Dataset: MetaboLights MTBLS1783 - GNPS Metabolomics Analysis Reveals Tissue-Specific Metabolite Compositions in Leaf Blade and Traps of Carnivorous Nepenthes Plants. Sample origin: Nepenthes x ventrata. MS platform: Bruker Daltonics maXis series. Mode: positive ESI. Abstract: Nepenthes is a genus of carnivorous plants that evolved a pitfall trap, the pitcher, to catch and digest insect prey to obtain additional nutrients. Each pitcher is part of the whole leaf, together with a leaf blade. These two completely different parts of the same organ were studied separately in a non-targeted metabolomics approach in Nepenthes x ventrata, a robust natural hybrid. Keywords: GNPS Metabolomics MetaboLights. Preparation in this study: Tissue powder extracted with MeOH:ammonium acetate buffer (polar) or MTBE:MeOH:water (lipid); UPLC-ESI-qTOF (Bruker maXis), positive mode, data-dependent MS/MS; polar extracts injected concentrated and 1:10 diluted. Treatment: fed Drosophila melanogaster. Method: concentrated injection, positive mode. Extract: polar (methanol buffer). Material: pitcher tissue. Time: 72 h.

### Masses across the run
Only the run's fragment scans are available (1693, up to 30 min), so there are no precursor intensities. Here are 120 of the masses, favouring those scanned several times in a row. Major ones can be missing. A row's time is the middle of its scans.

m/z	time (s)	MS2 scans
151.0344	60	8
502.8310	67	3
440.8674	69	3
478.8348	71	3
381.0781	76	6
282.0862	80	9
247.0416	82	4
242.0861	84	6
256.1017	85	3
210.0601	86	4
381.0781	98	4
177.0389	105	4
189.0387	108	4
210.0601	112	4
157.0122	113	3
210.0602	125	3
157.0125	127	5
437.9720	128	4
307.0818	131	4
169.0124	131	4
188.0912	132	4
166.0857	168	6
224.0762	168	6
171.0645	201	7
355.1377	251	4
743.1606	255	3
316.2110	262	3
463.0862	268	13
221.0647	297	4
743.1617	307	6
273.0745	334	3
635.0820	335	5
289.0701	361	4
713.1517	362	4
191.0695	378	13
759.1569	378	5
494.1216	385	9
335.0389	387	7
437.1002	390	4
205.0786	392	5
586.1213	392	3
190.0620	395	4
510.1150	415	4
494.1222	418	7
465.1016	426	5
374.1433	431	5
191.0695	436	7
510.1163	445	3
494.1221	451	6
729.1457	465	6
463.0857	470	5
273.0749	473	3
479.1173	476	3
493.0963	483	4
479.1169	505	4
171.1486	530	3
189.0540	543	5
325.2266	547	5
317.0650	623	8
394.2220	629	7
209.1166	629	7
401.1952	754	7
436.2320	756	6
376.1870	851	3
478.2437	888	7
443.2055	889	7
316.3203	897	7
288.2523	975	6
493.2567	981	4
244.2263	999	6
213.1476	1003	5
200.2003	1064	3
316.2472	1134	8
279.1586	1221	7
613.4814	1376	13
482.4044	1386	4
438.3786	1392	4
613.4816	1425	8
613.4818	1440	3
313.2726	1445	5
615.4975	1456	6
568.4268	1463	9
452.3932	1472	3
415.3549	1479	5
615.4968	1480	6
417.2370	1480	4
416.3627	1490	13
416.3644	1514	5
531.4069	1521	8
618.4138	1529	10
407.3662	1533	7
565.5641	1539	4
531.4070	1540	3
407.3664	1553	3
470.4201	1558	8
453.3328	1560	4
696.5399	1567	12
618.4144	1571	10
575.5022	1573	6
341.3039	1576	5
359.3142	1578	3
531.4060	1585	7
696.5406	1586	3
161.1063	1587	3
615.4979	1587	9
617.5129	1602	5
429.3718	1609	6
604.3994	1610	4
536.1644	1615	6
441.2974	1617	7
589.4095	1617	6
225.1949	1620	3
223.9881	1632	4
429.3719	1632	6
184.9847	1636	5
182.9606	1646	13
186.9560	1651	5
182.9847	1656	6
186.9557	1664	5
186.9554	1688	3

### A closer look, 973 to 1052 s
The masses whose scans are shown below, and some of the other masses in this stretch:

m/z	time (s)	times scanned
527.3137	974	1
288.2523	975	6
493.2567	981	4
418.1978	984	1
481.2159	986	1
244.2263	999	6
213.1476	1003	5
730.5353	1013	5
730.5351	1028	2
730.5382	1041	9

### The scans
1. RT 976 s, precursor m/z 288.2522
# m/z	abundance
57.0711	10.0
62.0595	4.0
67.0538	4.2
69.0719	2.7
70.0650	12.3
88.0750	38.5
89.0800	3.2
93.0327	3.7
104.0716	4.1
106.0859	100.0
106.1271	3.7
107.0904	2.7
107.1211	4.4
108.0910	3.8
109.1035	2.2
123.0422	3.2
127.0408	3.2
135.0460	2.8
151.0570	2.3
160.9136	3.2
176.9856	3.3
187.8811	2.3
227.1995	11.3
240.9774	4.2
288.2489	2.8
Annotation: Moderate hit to Lauryl diethanolamide, CCCCCCCCCCCC(=O)N(CCO)CCO; C16H33NO3 as [M+H]+. The formula is firmer than the structure. Chain, branch and double-bond positions are not determined. Belongs to Fatty Acyls.
Annotated peaks: 227.1995 C14H27O2+ loss of C2H7NO | 106.0859 C4H12NO2+ loss of C12H22O | 88.0750 C4H10NO+ | 70.0650 C4H8N+ | 67.0538 C5H7+

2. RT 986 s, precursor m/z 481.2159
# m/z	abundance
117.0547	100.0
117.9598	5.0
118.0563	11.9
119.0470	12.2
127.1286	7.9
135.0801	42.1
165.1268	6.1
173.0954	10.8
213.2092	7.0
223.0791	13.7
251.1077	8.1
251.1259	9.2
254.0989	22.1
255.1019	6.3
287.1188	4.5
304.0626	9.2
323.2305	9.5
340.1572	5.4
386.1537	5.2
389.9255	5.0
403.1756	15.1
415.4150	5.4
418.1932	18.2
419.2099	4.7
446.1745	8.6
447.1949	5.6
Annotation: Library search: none. No formula scored well. By mass alone: 135.0801 C9H11O+, 117.0547 C5H9O3+.

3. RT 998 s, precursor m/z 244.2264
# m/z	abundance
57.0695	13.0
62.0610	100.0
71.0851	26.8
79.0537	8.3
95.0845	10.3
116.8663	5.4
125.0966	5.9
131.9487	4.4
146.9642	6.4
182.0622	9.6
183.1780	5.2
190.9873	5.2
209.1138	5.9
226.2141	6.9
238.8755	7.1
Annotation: Lipid: NAE 12:0 (C14H29NO2, [M+H]+). The spectrum gives chain length, not branching or attachment site.
Annotated peaks: 125.0966 C8H13O+ | 95.0845 C7H11+ | 79.0537 C6H7+ | 71.0851 C5H11+ loss of C9H19NO2 | 57.0695 C4H9+ loss of C10H21NO2

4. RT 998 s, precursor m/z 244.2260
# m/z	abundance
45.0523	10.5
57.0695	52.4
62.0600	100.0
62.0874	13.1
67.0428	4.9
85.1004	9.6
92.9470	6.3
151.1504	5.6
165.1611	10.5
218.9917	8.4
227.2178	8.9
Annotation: N-acylethanolamine; NAE 12:0; C14H29NO2; [M+H]+. The spectrum gives chain length, not branching or attachment site.
Annotated peaks: 85.1004 C6H13+ loss of C8H17NO2 | 62.0600 C2H8NO+ loss of C12H22O | 57.0695 C4H9+ loss of C10H21NO2

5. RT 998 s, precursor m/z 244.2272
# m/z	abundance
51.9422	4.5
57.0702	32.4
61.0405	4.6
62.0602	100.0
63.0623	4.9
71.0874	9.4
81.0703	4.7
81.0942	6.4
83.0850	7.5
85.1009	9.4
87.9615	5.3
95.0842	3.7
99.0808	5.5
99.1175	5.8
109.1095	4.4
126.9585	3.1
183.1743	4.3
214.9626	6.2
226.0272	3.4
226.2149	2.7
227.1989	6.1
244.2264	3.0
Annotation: NAE 12:0, C14H29NO2, [M+H]+; N-acylethanolamine by its class-specific fragments. Branching and the place of the chain on the backbone are not determined.
Annotated peaks: 244.2264 precursor | 227.1989 C14H27O2+ loss of NH3 | 183.1743 C12H23O+ loss of C2H7NO | 99.1175 C7H15+ loss of C7H15NO2 | 99.0808 C6H11O+ loss of C8H19NO | 85.1009 C6H13+ loss of C8H17NO2 | 83.0850 C6H11+ loss of C8H19NO2 | 81.0703 C6H9+ | 62.0602 C2H8NO+ loss of C12H22O | 57.0702 C4H9+ loss of C10H21NO2

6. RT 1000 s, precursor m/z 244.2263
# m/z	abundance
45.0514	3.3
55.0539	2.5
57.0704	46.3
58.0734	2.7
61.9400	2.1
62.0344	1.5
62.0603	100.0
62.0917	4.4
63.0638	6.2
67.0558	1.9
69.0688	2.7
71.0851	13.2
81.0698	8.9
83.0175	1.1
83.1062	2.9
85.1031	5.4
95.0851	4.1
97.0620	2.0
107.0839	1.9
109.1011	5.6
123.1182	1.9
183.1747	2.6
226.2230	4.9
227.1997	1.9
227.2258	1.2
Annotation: NAE 12:0, C14H29NO2, [M+H]+; N-acylethanolamine by its class-specific fragments. The spectrum gives chain length, not branching or attachment site.
Annotated peaks: 109.1011 C8H13+ | 95.0851 C7H11+ | 81.0698 C6H9+ | 71.0851 C5H11+ loss of C9H19NO2 | 62.0603 C2H8NO+ loss of C12H22O | 57.0704 C4H9+ loss of C10H21NO2

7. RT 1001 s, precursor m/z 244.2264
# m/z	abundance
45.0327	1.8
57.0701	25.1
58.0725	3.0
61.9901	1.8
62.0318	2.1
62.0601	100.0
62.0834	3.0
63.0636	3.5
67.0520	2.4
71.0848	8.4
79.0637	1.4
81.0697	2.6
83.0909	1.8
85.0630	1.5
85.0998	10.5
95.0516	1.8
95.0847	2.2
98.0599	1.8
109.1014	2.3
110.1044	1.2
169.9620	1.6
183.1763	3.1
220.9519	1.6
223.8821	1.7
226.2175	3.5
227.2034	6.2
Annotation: [M+H]+, C14H29NO2, CCCCCCCCCCCC(=O)NCCO, N-lauroylethanolamine [level 2] Shorthand NAE 12:0. Chain isomers are possible. Class: Organic nitrogen compounds / Organonitrogen compounds.
Annotated peaks: 109.1014 C8H13+ | 95.0847 C7H11+ | 81.0697 C6H9+ | 71.0848 C5H11+ loss of C9H19NO2 | 62.0601 C2H8NO+ loss of C12H22O | 57.0701 C4H9+ loss of C10H21NO2

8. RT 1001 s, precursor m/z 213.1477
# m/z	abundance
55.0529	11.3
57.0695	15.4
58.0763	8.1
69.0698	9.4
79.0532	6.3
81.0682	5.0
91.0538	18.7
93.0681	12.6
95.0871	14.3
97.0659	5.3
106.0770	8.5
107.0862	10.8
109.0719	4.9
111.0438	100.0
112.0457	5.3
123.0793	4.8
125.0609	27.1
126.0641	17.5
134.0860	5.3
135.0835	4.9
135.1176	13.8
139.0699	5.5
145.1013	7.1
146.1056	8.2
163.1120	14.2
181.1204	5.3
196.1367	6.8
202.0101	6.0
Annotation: Ion formula C12H21O3+; adduct and structure open.
Annotated peaks: 163.1120 C11H15O+ | 145.1013 C11H13+ | 123.0793 C8H11O+ loss of C4H10O2 | 111.0438 C6H7O2+ loss of C6H14O | 107.0862 C8H11+ loss of C4H10O3 | 91.0538 C7H7+ | 79.0532 C6H7+ loss of C6H14O3 | 69.0698 C5H9+ loss of C7H12O3 | 57.0695 C4H9+ loss of C8H12O3

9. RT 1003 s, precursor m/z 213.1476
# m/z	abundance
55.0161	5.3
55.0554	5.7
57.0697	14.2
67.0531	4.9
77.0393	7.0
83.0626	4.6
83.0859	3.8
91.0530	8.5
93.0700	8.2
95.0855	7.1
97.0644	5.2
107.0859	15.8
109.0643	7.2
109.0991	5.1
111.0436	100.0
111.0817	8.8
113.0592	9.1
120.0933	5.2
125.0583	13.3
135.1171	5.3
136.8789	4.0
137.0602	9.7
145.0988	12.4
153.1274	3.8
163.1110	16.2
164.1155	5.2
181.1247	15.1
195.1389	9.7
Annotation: C12H21O3+; most likely C12H20O3 as [M+H]+. No structure assigned.
Annotated peaks: 163.1110 C11H15O+ | 135.1171 C10H15+ loss of C2H6O3 | 113.0592 C6H9O2+ loss of C6H12O | 111.0436 C6H7O2+ loss of C6H14O | 109.0643 C7H9O+ loss of C5H12O2 | 107.0859 C8H11+ loss of C4H10O3 | 97.0644 C6H9O+ loss of C6H12O2 | 95.0855 C7H11+ loss of C5H10O3 | 93.0700 C7H9+ loss of C5H12O3 | 91.0530 C7H7+ | 77.0393 C6H5+ | 67.0531 C5H7+ loss of C7H14O3 | 57.0697 C4H9+ loss of C8H12O3

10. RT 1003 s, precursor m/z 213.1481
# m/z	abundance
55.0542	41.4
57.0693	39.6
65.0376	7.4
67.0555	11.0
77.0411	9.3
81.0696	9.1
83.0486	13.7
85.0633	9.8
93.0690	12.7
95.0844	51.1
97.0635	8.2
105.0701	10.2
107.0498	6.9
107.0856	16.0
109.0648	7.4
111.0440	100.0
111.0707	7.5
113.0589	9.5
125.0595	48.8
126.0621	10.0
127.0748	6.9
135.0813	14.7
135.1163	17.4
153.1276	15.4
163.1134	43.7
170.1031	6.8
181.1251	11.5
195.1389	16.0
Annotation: C12H21O3+; most likely C12H20O3 as [M+H]+. No structure assigned.
Annotated peaks: 153.1276 C10H17O+ loss of C2H4O2 | 135.1163 C10H15+ loss of C2H6O3 | 127.0748 C7H11O2+ loss of C5H10O | 125.0595 C7H9O2+ loss of C5H12O | 113.0589 C6H9O2+ loss of C6H12O | 111.0440 C6H7O2+ loss of C6H14O | 109.0648 C7H9O+ loss of C5H12O2 | 107.0856 C8H11+ loss of C4H10O3 | 107.0498 C7H7O+ | 105.0701 C8H9+ | 95.0844 C7H11+ loss of C5H10O3 | 93.0690 C7H9+ loss of C5H12O3 | 83.0486 C5H7O+ loss of C7H14O2 | 81.0696 C6H9+ loss of C6H12O3 | 65.0376 C5H5+ loss of C7H16O3 | 57.0693 C4H9+ loss of C8H12O3 | 55.0542 C4H7+ loss of C8H14O3

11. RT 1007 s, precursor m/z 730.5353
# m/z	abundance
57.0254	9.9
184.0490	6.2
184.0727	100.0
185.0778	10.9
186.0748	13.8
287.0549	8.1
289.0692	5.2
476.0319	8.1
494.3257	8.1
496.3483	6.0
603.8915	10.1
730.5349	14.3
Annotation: Fragments are those of a phosphatidylcholine. Mass fits PC 32:2, C40H76NO8P, as [M+H]+. Only the total of carbons and double bonds is known.
Annotated peaks: 730.5349 precursor | 184.0727 C5H15NO4P+

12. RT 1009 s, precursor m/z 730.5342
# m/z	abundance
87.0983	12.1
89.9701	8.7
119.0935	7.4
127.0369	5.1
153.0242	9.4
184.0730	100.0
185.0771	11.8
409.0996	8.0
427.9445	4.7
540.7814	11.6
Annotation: PC 32:2, C40H76NO8P, [M+H]+; phosphatidylcholine by its class-specific fragments. Only the total of carbons and double bonds is known.
Annotated peaks: 184.0730 C5H15NO4P+

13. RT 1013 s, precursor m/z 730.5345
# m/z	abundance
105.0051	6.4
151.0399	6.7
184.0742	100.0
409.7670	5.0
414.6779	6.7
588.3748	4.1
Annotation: Lipid: PC 32:2 (C40H76NO8P, [M+H]+).

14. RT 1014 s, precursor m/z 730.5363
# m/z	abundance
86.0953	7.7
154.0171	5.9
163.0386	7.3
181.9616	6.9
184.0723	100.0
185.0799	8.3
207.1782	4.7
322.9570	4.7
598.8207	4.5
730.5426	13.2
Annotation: Lipid: PC 32:2 (C40H76NO8P, [M+H]+). Sum composition; the individual chains are not resolved.
Annotated peaks: 730.5426 precursor | 185.0799 C9H13O4+ | 184.0723 C5H15NO4P+ | 163.0386 C9H7O3+ | 86.0953 C5H12N+

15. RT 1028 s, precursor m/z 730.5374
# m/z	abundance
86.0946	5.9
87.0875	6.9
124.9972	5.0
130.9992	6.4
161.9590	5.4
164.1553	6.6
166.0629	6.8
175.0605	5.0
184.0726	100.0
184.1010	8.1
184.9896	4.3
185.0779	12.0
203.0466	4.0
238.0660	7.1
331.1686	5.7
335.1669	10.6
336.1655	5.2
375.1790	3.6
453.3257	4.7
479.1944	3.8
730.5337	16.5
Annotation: Fragments are those of a phosphatidylcholine. Mass fits PC 32:2, C40H76NO8P, as [M+H]+. Only the total of carbons and double bonds is known.
Annotated peaks: 730.5337 precursor | 331.1686 C23H23O2+ | 184.0726 C5H15NO4P+ | 175.0605 C7H11O5+ | 166.0629 C5H13NO3P+ | 161.9590 C3HNO5P+

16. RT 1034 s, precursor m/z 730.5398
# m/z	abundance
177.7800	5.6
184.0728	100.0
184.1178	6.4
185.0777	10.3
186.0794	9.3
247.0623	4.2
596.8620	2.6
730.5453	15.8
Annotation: PC 32:2, C40H76NO8P, [M+H]+; phosphatidylcholine by its class-specific fragments.
Annotated peaks: 184.0728 C5H15NO4P+

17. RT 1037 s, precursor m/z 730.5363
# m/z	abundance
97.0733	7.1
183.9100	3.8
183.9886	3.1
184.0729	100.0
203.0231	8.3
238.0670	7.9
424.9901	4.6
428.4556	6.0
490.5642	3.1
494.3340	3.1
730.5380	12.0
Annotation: Level 3: PC 32:2 | C40H76NO8P | [M+H]+. Sum composition; the individual chains are not resolved.
Annotated peaks: 730.5380 precursor | 184.0729 C5H15NO4P+

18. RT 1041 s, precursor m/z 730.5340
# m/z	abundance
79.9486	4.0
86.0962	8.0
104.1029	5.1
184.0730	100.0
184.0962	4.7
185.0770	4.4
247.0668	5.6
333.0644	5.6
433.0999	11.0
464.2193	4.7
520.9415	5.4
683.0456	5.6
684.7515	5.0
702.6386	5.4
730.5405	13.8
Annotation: PC 32:2, C40H76NO8P, [M+H]+; phosphatidylcholine by its class-specific fragments. Only the total of carbons and double bonds is known.
Annotated peaks: 730.5405 precursor | 184.0962 C9H14NO3+ | 184.0730 C5H15NO4P+ | 86.0962 C5H12N+

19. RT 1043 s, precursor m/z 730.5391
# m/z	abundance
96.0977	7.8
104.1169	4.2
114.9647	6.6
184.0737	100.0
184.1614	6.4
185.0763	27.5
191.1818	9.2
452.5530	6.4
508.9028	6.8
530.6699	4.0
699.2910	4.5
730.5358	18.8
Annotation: [M+H]+ of PC 32:2, C40H76NO8P (rule-based lipid annotation).
Annotated peaks: 730.5358 precursor | 184.0737 C5H15NO4P+

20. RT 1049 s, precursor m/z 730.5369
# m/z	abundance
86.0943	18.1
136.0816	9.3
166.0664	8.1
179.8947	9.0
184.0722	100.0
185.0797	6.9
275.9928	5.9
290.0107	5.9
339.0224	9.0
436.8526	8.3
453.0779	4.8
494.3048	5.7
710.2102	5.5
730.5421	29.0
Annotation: Lipid: PC 32:2 (C40H76NO8P, [M+H]+). Only the total of carbons and double bonds is known.
Annotated peaks: 730.5421 precursor | 185.0797 C9H13O4+ | 184.0722 C5H15NO4P+

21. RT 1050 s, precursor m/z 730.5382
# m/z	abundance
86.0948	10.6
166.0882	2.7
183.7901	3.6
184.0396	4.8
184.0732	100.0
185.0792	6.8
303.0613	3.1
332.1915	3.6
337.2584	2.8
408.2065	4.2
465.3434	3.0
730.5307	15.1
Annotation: [M+H]+ of PC 32:2, C40H76NO8P (rule-based lipid annotation). Sum composition; the individual chains are not resolved.
Annotated peaks: 730.5307 precursor | 184.0732 C5H15NO4P+ | 184.0396 C11H6NO2+

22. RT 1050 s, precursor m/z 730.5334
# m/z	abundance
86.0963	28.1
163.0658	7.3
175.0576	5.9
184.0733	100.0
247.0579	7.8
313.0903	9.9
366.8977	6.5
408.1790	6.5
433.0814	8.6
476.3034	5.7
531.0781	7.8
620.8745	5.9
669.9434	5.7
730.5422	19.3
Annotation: [M+H]+ of PC 32:2, C40H76NO8P (rule-based lipid annotation).
Annotated peaks: 730.5422 precursor | 408.1790 C17H31NO8P+ | 247.0579 C6H16O8P+ | 184.0733 C5H15NO4P+ | 86.0963 C5H12N+

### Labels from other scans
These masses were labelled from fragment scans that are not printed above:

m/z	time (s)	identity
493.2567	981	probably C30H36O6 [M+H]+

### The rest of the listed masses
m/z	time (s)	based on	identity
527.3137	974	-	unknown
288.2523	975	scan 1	tentatively Lauryl diethanolamide or an isomer, C16H33NO3 [M+H]+, usually a lab contaminant
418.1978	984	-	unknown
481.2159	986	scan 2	unknown
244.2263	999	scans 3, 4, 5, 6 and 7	NAE 12:0, C14H29NO2 [M+H]+
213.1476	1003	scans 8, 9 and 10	probably C12H20O3 [M+H]+
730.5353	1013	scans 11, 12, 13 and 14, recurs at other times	PC 32:2, C40H76NO8P [M+H]+ (perhaps background, or a peak's tail)
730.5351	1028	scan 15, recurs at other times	PC 32:2, C40H76NO8P [M+H]+ (perhaps background, or a peak's tail)
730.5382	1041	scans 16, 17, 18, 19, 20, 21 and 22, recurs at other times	PC 32:2, C40H76NO8P [M+H]+ (perhaps background, or a peak's tail)